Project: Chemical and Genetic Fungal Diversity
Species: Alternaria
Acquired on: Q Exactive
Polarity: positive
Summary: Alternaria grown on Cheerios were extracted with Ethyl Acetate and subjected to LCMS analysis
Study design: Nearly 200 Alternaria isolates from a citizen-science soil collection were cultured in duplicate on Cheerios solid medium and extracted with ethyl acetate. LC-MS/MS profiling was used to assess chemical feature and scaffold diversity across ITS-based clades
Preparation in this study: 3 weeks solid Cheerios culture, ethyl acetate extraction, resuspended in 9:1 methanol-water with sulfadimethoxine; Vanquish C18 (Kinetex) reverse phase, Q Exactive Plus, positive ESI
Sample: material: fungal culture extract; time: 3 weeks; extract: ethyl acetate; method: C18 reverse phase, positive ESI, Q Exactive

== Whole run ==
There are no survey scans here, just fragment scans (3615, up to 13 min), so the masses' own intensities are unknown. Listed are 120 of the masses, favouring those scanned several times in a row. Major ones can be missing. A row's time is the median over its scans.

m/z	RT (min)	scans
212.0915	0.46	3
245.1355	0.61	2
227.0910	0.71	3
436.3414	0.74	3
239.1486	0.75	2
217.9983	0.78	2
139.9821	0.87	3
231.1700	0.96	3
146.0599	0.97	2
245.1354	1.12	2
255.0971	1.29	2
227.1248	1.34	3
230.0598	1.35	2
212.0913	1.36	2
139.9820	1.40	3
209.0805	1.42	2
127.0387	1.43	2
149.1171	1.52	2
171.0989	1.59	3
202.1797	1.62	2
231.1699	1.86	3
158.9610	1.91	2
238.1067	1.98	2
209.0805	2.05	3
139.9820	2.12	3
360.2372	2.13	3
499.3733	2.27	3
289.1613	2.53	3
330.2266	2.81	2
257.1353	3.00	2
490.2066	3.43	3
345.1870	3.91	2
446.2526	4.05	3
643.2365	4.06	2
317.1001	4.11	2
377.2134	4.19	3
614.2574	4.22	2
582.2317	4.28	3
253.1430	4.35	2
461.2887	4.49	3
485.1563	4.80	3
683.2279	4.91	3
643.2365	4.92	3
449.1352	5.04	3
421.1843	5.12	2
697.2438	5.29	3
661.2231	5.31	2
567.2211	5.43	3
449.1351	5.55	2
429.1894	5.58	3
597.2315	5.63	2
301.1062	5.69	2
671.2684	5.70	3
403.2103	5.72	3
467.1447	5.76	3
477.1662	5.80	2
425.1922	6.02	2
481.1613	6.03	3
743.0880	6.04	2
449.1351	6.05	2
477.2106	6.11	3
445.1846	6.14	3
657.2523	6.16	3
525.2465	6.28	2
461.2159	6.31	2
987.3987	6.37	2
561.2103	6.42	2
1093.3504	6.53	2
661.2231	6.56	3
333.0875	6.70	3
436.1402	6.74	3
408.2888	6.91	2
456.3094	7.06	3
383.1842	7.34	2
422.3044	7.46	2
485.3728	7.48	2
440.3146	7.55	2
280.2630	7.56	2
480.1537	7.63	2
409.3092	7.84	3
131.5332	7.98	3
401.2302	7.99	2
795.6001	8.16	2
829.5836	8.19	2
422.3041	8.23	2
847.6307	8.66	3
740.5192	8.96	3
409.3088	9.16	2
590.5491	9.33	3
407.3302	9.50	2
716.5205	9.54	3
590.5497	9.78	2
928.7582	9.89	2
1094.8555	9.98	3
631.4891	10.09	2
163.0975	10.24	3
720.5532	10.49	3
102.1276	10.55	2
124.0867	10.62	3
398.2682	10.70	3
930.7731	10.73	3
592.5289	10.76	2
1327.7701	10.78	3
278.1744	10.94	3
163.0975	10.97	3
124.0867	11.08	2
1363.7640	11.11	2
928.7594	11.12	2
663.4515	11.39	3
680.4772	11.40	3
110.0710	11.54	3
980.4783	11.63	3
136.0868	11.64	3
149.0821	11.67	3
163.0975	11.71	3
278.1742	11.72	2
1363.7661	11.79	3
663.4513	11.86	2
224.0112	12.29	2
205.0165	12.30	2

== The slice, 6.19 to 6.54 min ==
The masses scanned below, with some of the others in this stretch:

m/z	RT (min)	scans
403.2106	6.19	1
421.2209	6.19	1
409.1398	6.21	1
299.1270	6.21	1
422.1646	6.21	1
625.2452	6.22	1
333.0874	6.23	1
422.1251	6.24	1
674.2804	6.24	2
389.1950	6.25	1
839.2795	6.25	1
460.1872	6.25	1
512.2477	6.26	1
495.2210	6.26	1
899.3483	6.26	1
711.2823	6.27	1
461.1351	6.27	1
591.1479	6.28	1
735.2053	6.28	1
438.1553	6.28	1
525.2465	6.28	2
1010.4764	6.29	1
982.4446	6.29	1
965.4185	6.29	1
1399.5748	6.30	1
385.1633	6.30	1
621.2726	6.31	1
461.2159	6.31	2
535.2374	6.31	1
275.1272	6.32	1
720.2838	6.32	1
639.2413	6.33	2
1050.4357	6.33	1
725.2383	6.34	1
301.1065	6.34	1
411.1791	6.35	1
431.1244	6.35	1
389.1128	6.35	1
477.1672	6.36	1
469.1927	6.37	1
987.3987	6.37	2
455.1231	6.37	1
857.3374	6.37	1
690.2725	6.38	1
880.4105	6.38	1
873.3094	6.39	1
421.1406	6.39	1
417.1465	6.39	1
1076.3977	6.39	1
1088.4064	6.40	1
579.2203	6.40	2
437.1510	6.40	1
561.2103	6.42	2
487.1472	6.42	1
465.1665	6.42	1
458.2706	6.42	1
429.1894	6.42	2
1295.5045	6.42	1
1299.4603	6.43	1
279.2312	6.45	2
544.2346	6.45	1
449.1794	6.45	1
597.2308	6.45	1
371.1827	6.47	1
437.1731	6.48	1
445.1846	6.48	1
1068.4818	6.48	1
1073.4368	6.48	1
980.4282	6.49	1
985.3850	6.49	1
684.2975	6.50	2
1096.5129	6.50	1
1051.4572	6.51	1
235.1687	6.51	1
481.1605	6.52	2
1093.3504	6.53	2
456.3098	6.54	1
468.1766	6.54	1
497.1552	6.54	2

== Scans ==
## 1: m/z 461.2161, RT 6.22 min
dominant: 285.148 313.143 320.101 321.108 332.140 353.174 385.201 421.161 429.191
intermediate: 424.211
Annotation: C25H33O8+; most likely C25H32O8 as [M+H]+. No structure assigned. A better scan would help confirm this.
Peaks:
  429.191 C24H29O7+
  385.201 C23H29O5+
  353.174 C22H25O4+
  332.140 C22H20O3+•
  313.143 C19H21O4+
  285.148 C18H21O3+

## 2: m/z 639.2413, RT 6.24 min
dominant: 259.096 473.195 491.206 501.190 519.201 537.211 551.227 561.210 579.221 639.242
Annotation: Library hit: CC(=O)OC1(C)C(=O)C2=COC3(C=C2C(=C2C(=O)C(C)(OC(C)=O)C(=O)C4=COC5(CCCC(C)O5)CC42)C1=O)CCCC(C)O3; C34H38O12; [M+H]+.
Peaks:
  639.242 C34H39O12+ (precursor)
  579.221 C32H35O10+
  561.210 C32H33O9+
  551.227 C31H35O9+
  537.211 C30H33O9+
  519.201 C30H31O8+
  501.190 C30H29O7+
  491.206 C29H31O7+
  473.195 C29H29O6+
  259.096 C15H15O4+

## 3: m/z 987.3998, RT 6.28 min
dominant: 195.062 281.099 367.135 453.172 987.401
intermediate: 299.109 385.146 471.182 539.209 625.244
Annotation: C44H68NaO23+; most likely C44H68O23 as [M+Na]+. No structure assigned. Class: Carboxylic acids and derivatives.
Candidates for C44H68O23 [M+Na]+, with the chance of each:
  0.22 CC(O)CC(=O)OC(C)CC(=O)OC(C)CC(=O)OC(C)CC(=O)OC(C)CC(=O)OC(C)CC(=O)OC(C)CC(=O)OC(C)CC(=O)OC(C)CC(=O)OC(C)CC(=O)OC(C)CC(=O)O (in silico)
  0.78 something else
Peaks:
  987.401 C44H68NaO23+ (precursor)
  625.244 C28H42NaO14+
  471.182 C20H32NaO11+
  453.172 C20H30NaO10+
  385.146 C16H26NaO9+
  367.135 C16H24NaO8+
  299.109 C12H20NaO7+
  281.099 C12H18NaO6+
  195.062 C8H12NaO4+

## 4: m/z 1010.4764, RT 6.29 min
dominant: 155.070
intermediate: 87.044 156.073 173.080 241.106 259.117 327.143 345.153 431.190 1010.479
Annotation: By mass alone: 155.070 C8H11O3+, 87.044 C4H7O2+. No confident formula. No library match.

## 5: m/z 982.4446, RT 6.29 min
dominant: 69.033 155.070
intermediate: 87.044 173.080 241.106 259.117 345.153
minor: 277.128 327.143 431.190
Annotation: Appears at about the same time as scan 3, and the two masses fit one molecule, C44H68O23, as [M+Na]+ there and [M+NH4]+ here. So this ion is probably C44H72NO23+.
Candidates for C44H68O23 [M+NH4]+, with the chance of each:
  0.19 CC(O)CC(=O)OC(C)CC(=O)OC(C)CC(=O)OC(C)CC(=O)OC(C)CC(=O)OC(C)CC(=O)OC(C)CC(=O)OC(C)CC(=O)OC(C)CC(=O)OC(C)CC(=O)OC(C)CC(=O)O (in silico)
  0.81 something else
Peaks:
  345.153 C16H25O8+
  327.143 C16H23O7+
  259.117 C12H19O6+
  241.106 C12H17O5+
  173.080 C8H13O4+
  155.070 C8H11O3+
  87.044 C4H7O2+
  69.033 C4H5O+

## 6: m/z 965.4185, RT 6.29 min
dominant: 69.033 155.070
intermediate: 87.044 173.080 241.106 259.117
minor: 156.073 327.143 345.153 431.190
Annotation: Comes out with scan 3, and the two masses fit one molecule, C44H68O23, as [M+Na]+ there and [M+H]+ here. That would make the ion C44H69O23+.
Peaks:
  345.153 C16H25O8+
  259.117 C12H19O6+
  241.106 C12H17O5+
  173.080 C8H13O4+
  155.070 C8H11O3+
  87.044 C4H7O2+
  69.033 C4H5O+

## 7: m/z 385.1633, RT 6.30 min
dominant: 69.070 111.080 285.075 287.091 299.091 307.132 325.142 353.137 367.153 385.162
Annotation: Composition C22H25O6+; not identified further.
Peaks:
  385.162 C22H25O6+ (precursor)
  367.153 C22H23O5+
  353.137 C21H21O5+
  325.142 C20H21O4+
  307.132 C20H19O3+
  299.091 C17H15O5+
  287.091 C16H15O5+
  285.075 C16H13O5+
  111.080 C7H11O+
  69.070 C5H9+

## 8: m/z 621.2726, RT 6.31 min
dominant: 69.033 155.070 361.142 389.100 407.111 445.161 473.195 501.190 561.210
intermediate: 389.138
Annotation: By mass alone: 155.070 C8H11O3+, 69.033 C4H5O+. No confident formula. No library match.

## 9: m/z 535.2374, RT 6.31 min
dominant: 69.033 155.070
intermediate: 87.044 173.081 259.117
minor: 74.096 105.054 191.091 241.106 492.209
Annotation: Tentatively CC(O)CC(=O)OC(C)CC(=O)OC(C)CC(=O)OC(C)CC(=O)OC(C)CC(=O)OC(C)CC(=O)O or a related isomer (C24H38O13, [M+H]+).
Candidates for C24H38O13 [M+H]+, with the chance of each:
  0.42 CC(O)CC(=O)OC(C)CC(=O)OC(C)CC(=O)OC(C)CC(=O)OC(C)CC(=O)OC(C)CC(=O)O
  0.58 something else
Peaks:
  259.117 C12H19O6+
  173.081 C8H13O4+
  155.070 C8H11O3+
  87.044 C4H7O2+
  69.033 C4H5O+

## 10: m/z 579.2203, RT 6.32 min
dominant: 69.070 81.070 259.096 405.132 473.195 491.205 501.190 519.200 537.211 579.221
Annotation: C32H35O10+; most likely C32H34O10 as [M+H]+. No structure assigned.
Peaks:
  579.221 C32H35O10+ (precursor)
  537.211 C30H33O9+
  519.200 C30H31O8+
  501.190 C30H29O7+
  491.205 C29H31O7+
  473.195 C29H29O6+
  405.132 C24H21O6+
  259.096 C15H15O4+
  81.070 C6H9+
  69.070 C5H9+

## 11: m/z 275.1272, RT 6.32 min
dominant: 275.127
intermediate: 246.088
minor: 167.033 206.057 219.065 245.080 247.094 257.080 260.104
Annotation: Ion formula probably C16H19O4+.
Peaks:
  275.127 C16H19O4+ (precursor)
  246.088 C14H14O4+•
  245.080 C14H13O4+
  219.065 C12H11O4+
  167.033 C8H7O4+

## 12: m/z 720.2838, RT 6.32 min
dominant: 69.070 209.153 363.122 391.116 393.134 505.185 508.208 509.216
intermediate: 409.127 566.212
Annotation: C35H46NO15+; most likely C35H42O15 as [M+NH4]+. No structure assigned.
Peaks:
  566.212 C31H34O10+•
  509.216 C29H33O8+
  508.208 C29H32O8+•
  409.127 C23H21O7+
  393.134 C23H21O6+
  391.116 C23H19O6+
  363.122 C22H19O5+
  209.153 C13H21O2+
  69.070 C5H9+

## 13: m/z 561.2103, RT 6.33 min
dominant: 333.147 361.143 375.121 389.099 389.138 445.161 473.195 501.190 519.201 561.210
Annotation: Ion formula probably C32H33O9+. This ion alone may not settle the call.
Peaks:
  561.210 C32H33O9+ (precursor)
  519.201 C30H31O8+
  501.190 C30H29O7+
  473.195 C29H29O6+
  389.138 C24H21O5+
  375.121 C23H19O5+
  361.143 C23H21O4+
  333.147 C22H21O3+

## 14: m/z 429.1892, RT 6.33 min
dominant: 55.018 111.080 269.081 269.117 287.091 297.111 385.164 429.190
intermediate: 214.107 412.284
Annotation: Ion formula probably C24H29O7+.
Peaks:
  429.190 C24H29O7+ (precursor)
  385.164 C22H25O6+
  297.111 C18H17O4+
  287.091 C16H15O5+
  269.117 C17H17O3+
  269.081 C16H13O4+
  111.080 C7H11O+
  55.018 C3H3O+

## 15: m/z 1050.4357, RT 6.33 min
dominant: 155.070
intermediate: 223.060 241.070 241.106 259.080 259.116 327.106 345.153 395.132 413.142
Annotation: Ion formula probably C45H73NNaO25+. This ion alone may not settle the call.
Peaks:
  395.132 C19H23O9+
  345.153 C16H25O8+
  259.116 C12H19O6+
  259.080 C11H15O7+
  241.106 C12H17O5+
  241.070 C11H13O6+
  223.060 C11H11O5+
  155.070 C8H11O3+

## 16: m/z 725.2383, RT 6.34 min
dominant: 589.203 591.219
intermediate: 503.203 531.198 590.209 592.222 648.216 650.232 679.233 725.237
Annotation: Elutes with scan 12, and the two masses fit one molecule, C35H42O15, as [M+NH4]+ there and [M+Na]+ here. Going by this scan only: Losses from the precursor: CH2O2 to 679.233. Tentative formulas, best first: C32H41N2O17+ 0.50. The first would be C32H40N2O17 as [M+H]+. Under C32H41N2O17+: assigned ions: 679.233 C31H39N2O15+, 591.219 C28H35N2O12+, 589.203 C28H33N2O12+. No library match.

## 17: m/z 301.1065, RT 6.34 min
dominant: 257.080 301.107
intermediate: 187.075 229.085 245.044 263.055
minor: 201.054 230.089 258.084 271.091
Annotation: C17H17O5+; most likely C17H16O5 as [M+H]+. No structure assigned.
Peaks:
  301.107 C17H17O5+ (precursor)
  257.080 C15H13O4+
  245.044 C13H9O5+
  229.085 C14H13O3+
  201.054 C12H9O3+
  187.075 C12H11O2+

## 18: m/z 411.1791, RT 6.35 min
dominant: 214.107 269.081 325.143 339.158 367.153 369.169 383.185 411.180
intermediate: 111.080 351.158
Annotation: Ion formula probably C24H27O6+.
Peaks:
  411.180 C24H27O6+ (precursor)
  383.185 C23H27O5+
  369.169 C22H25O5+
  367.153 C22H23O5+
  351.158 C22H23O4+
  339.158 C21H23O4+
  325.143 C20H21O4+
  269.081 C16H13O4+
  111.080 C7H11O+

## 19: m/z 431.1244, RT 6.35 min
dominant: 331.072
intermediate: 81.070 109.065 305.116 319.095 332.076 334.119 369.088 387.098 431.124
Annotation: By mass alone: 109.065 C7H9O+, 81.070 C6H9+. Tentative formulas, best first: C21H20FN2O7+ 0.19. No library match.

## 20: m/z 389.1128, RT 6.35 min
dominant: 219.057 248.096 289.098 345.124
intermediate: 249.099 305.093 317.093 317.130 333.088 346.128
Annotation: Likely metal adduct ion.

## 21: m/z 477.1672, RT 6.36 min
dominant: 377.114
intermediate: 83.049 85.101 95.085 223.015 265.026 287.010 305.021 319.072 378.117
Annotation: By mass alone: 95.085 C7H11+, 85.101 C6H13+, 83.049 C5H7O+. No confident formula. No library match.

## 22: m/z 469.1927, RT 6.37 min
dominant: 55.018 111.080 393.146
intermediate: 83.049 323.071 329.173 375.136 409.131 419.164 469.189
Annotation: By mass alone: 111.080 C7H11O+, 83.049 C5H7O+, 55.018 C3H3O+. No confident formula. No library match.

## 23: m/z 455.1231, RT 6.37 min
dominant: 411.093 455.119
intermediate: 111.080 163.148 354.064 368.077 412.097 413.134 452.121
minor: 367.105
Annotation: By mass alone: 163.148 C12H19+, 111.080 C7H11O+. No confident formula. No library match.

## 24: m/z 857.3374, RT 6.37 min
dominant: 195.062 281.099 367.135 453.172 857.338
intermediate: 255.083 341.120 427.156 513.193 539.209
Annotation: C38H58NaO20+; most likely C38H58O20 as [M+Na]+. No structure assigned.
Candidates for C38H58O20 [M+Na]+, with the chance of each:
  0.22 CC(=O)OC(C)CC(=O)OC(C)CC(=O)OC(C)CC(=O)OC(C)CC(=O)OC(C)CC(=O)OC(C)CC(=O)OC(C)CC(=O)OC(C)CC(=O)OC(C)CC(=O)O (in silico)
  0.78 something else
Peaks:
  857.338 C38H58NaO20+ (precursor)
  513.193 C22H34NaO12+
  453.172 C20H30NaO10+
  427.156 C18H28NaO10+
  367.135 C16H24NaO8+
  341.120 C14H22NaO8+
  281.099 C12H18NaO6+
  255.083 C10H16NaO6+
  195.062 C8H12NaO4+

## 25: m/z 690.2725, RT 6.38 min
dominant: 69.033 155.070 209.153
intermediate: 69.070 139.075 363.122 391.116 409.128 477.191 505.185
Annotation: By mass alone: 155.070 C8H11O3+, 69.070 C5H9+, 69.033 C4H5O+. No confident formula. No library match.

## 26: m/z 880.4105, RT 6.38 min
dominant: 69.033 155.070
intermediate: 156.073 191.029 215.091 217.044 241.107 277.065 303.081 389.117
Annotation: By mass alone: 155.070 C8H11O3+, 69.033 C4H5O+. No confident formula. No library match.

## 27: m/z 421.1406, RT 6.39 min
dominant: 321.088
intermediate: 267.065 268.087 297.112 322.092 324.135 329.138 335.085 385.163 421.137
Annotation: Losses from the precursor: HCl to 385.163. No confident formula. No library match.

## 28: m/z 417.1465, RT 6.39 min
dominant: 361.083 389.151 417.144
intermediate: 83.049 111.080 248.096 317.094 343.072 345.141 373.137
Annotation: Losses from the precursor: CO to 389.151, C4H8 to 361.083. By mass alone: 111.080 C7H11O+, 83.049 C5H7O+. No confident formula. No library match.

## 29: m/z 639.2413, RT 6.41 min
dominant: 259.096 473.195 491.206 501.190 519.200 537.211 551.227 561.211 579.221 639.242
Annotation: Level 2: C34H38O12 | [M+H]+ | CC(=O)OC1(C)C(=O)C2=COC3(C=C2C(=C2C(=O)C(C)(OC(C)=O)C(=O)C4=COC5(CCCC(C)O5)CC42)C1=O)CCCC(C)O3.
Peaks:
  639.242 C34H39O12+ (precursor)
  579.221 C32H35O10+
  561.211 C32H33O9+
  551.227 C31H35O9+
  537.211 C30H33O9+
  519.200 C30H31O8+
  501.190 C30H29O7+
  491.206 C29H31O7+
  473.195 C29H29O6+
  259.096 C15H15O4+

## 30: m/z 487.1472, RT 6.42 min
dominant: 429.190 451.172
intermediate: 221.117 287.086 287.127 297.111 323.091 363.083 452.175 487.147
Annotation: C24H29ClNaO7+; most likely C24H29ClO7 as [M+Na]+. No structure assigned. This ion alone may not settle the call.
Peaks:
  487.147 C24H29ClNaO7+ (precursor)
  451.172 C24H28NaO7+
  429.190 C24H29O7+
  297.111 C18H17O4+
  287.127 C17H19O4+
  221.117 C13H17O3+

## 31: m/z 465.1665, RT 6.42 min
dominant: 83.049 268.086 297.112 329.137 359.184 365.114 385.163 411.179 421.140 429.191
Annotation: Appears at about the same time as scan 30, and together they fit one molecule, C24H29ClO7, as [M+Na]+ there and [M+H]+ here. The ion is then C24H30ClO7+.
Peaks:
  429.191 C24H29O7+
  421.140 C22H26ClO6+
  411.179 C24H27O6+
  385.163 C22H25O6+
  365.114 C19H22ClO5+
  359.184 C21H27O5+
  329.137 C19H21O5+
  297.112 C18H17O4+
  268.086 C14H17ClO3+•
  83.049 C5H7O+

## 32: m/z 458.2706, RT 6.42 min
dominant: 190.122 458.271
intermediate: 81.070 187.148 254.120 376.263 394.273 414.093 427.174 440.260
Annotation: Ion formula probably C27H40NO3S+.
Peaks:
  458.271 C27H40NO3S+ (precursor)
  440.260 C27H38NO2S+
  394.273 C26H36NO2+
  376.263 C26H34NO+
  254.120 C13H20NO2S+
  190.122 C12H16NO+
  187.148 C14H19+
  81.070 C6H9+

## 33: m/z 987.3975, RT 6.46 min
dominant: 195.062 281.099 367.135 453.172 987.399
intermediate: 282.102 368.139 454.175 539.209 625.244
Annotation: C44H68NaO23+; most likely C44H68O23 as [M+Na]+. No structure assigned. Class: Carboxylic acids and derivatives.
Candidates for C44H68O23 [M+Na]+, with the chance of each:
  0.22 CC(O)CC(=O)OC(C)CC(=O)OC(C)CC(=O)OC(C)CC(=O)OC(C)CC(=O)OC(C)CC(=O)OC(C)CC(=O)OC(C)CC(=O)OC(C)CC(=O)OC(C)CC(=O)OC(C)CC(=O)O (in silico)
  0.78 something else
Peaks:
  987.399 C44H68NaO23+ (precursor)
  625.244 C28H42NaO14+
  453.172 C20H30NaO10+
  367.135 C16H24NaO8+
  281.099 C12H18NaO6+
  195.062 C8H12NaO4+

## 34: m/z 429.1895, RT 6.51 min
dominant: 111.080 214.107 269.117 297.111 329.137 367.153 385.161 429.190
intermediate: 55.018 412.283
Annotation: C24H29O7+; most likely C24H28O7 as [M+H]+. No structure assigned.
Peaks:
  429.190 C24H29O7+ (precursor)
  367.153 C22H23O5+
  329.137 C19H21O5+
  297.111 C18H17O4+
  269.117 C17H17O3+
  111.080 C7H11O+
  55.018 C3H3O+

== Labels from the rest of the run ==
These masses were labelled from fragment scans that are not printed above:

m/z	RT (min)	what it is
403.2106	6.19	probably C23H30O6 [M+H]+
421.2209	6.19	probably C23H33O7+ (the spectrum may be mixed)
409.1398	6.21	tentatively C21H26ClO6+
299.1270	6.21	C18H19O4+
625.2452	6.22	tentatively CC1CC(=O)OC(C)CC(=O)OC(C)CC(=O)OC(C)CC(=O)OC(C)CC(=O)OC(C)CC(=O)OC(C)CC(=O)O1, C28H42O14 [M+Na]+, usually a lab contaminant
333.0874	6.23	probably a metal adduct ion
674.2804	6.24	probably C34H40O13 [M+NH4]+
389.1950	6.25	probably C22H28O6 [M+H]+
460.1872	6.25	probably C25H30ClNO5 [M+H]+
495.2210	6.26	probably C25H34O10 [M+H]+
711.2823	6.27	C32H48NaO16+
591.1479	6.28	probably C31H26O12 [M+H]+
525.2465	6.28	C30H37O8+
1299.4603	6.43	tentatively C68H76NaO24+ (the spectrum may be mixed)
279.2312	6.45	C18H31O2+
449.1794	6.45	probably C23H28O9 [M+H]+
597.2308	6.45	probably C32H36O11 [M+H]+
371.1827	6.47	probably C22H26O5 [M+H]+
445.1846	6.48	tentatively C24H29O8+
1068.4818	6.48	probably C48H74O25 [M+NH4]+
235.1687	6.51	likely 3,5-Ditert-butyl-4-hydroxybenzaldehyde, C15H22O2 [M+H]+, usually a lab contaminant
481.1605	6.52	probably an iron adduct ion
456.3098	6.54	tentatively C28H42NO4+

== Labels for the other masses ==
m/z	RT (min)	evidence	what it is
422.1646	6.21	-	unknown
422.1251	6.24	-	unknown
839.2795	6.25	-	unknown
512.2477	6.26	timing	probably [M+NH4]+ of the molecule that gives 495.2210 (C25H34O10)
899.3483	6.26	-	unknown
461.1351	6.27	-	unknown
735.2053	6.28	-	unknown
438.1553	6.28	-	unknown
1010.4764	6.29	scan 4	unknown
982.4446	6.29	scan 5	probably C44H68O23 [M+NH4]+
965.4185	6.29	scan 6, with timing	probably [M+H]+ of the molecule that gives 982.4446 (C44H68O23)
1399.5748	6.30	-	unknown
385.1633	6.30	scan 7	C22H25O6+
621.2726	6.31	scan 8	unknown
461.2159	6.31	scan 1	probably C25H32O8 [M+H]+
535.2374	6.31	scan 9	tentatively CC(O)CC(=O)OC(C)CC(=O)OC(C)CC(=O)OC(C)CC(=O)OC(C)CC(=O)OC(C)CC(=O)O or an isomer, C24H38O13 [M+H]+, usually a lab contaminant
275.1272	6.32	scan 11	tentatively C16H19O4+
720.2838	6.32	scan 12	probably C35H42O15 [M+NH4]+
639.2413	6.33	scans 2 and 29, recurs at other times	putatively CC(=O)OC1(C)C(=O)C2=COC3(C=C2C(=C2C(=O)C(C)(OC(C)=O)C(=O)C4=COC5(CCCC(C)O5)CC42)C1=O)CCCC(C)O3, C34H38O12 [M+H]+ (perhaps background, or a peak's tail)
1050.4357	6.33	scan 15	tentatively C45H73NNaO25+
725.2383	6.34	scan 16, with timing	probably [M+Na]+ of the molecule that gives 720.2838 (C35H42O15)
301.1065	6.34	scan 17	probably C17H16O5 [M+H]+
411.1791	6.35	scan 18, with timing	probably [M+H-H2O]+ of the molecule that gives 429.1894 (C24H28O7)
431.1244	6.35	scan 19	unknown
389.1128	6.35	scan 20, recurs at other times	probably a metal adduct ion (perhaps background, or a peak's tail)
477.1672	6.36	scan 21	unknown
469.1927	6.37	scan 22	unknown
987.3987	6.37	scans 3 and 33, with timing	probably [M+Na]+ of the molecule that gives 982.4446 (C44H68O23)
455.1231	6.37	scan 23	unknown
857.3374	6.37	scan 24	probably C38H58O20 [M+Na]+
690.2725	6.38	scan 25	unknown
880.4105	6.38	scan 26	unknown
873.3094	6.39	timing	probably [M+K]+ of the molecule that gives 857.3374 (C38H58O20)
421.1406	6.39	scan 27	unknown
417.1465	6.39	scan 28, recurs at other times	unknown (perhaps background, or a peak's tail)
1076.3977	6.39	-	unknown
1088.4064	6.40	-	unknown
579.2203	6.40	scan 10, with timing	probably [M+H-H2O]+ of the molecule that gives 597.2308 (C32H36O11)
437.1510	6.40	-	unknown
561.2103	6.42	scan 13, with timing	probably [M+H-2H2O]+ of the molecule that gives 597.2308 (C32H36O11)
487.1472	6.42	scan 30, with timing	probably [M+Na]+ of the molecule that gives 465.1665 (C24H29ClO7)
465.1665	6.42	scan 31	probably C24H29ClO7 [M+H]+
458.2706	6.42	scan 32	tentatively C27H40NO3S+
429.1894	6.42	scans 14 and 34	probably C24H28O7 [M+H]+
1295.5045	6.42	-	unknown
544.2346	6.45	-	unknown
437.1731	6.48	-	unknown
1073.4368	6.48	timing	probably [M+Na]+ of the molecule that gives 1068.4818 (C48H74O25)
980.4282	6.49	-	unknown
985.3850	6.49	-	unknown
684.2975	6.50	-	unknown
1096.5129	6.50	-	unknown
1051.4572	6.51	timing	probably [M+H]+ of the molecule that gives 1068.4818 (C48H74O25)
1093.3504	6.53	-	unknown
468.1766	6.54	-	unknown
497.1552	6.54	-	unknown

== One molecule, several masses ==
- At 6.26 min, 2 masses probably come from one molecule, C25H34O10: 495.2210 [M+H]+ and 512.2477 [M+NH4]+.
- At 6.29 min, 3 masses probably come from one molecule, C44H68O23: 982.4446 [M+NH4]+, 965.4185 [M+H]+ and 987.3987 [M+Na]+.
- At 6.32 min, 2 masses probably come from one molecule, C35H42O15: 720.2838 [M+NH4]+ and 725.2383 [M+Na]+.
- At 6.37 min, 2 masses probably come from one molecule, C38H58O20: 857.3374 [M+Na]+ and 873.3094 [M+K]+.
- At 6.42 min, 2 masses probably come from one molecule, C24H29ClO7: 465.1665 [M+H]+ and 487.1472 [M+Na]+.
- At 6.42 min, 2 masses probably come from one molecule, C24H28O7: 429.1894 [M+H]+ and 411.1791 [M+H-H2O]+.
- At 6.45 min, 3 masses probably come from one molecule, C32H36O11: 597.2308 [M+H]+, 579.2203 [M+H-H2O]+ and 561.2103 [M+H-2H2O]+.
- At 6.48 min, 3 masses probably come from one molecule, C48H74O25: 1068.4818 [M+NH4]+, 1051.4572 [M+H]+ and 1073.4368 [M+Na]+.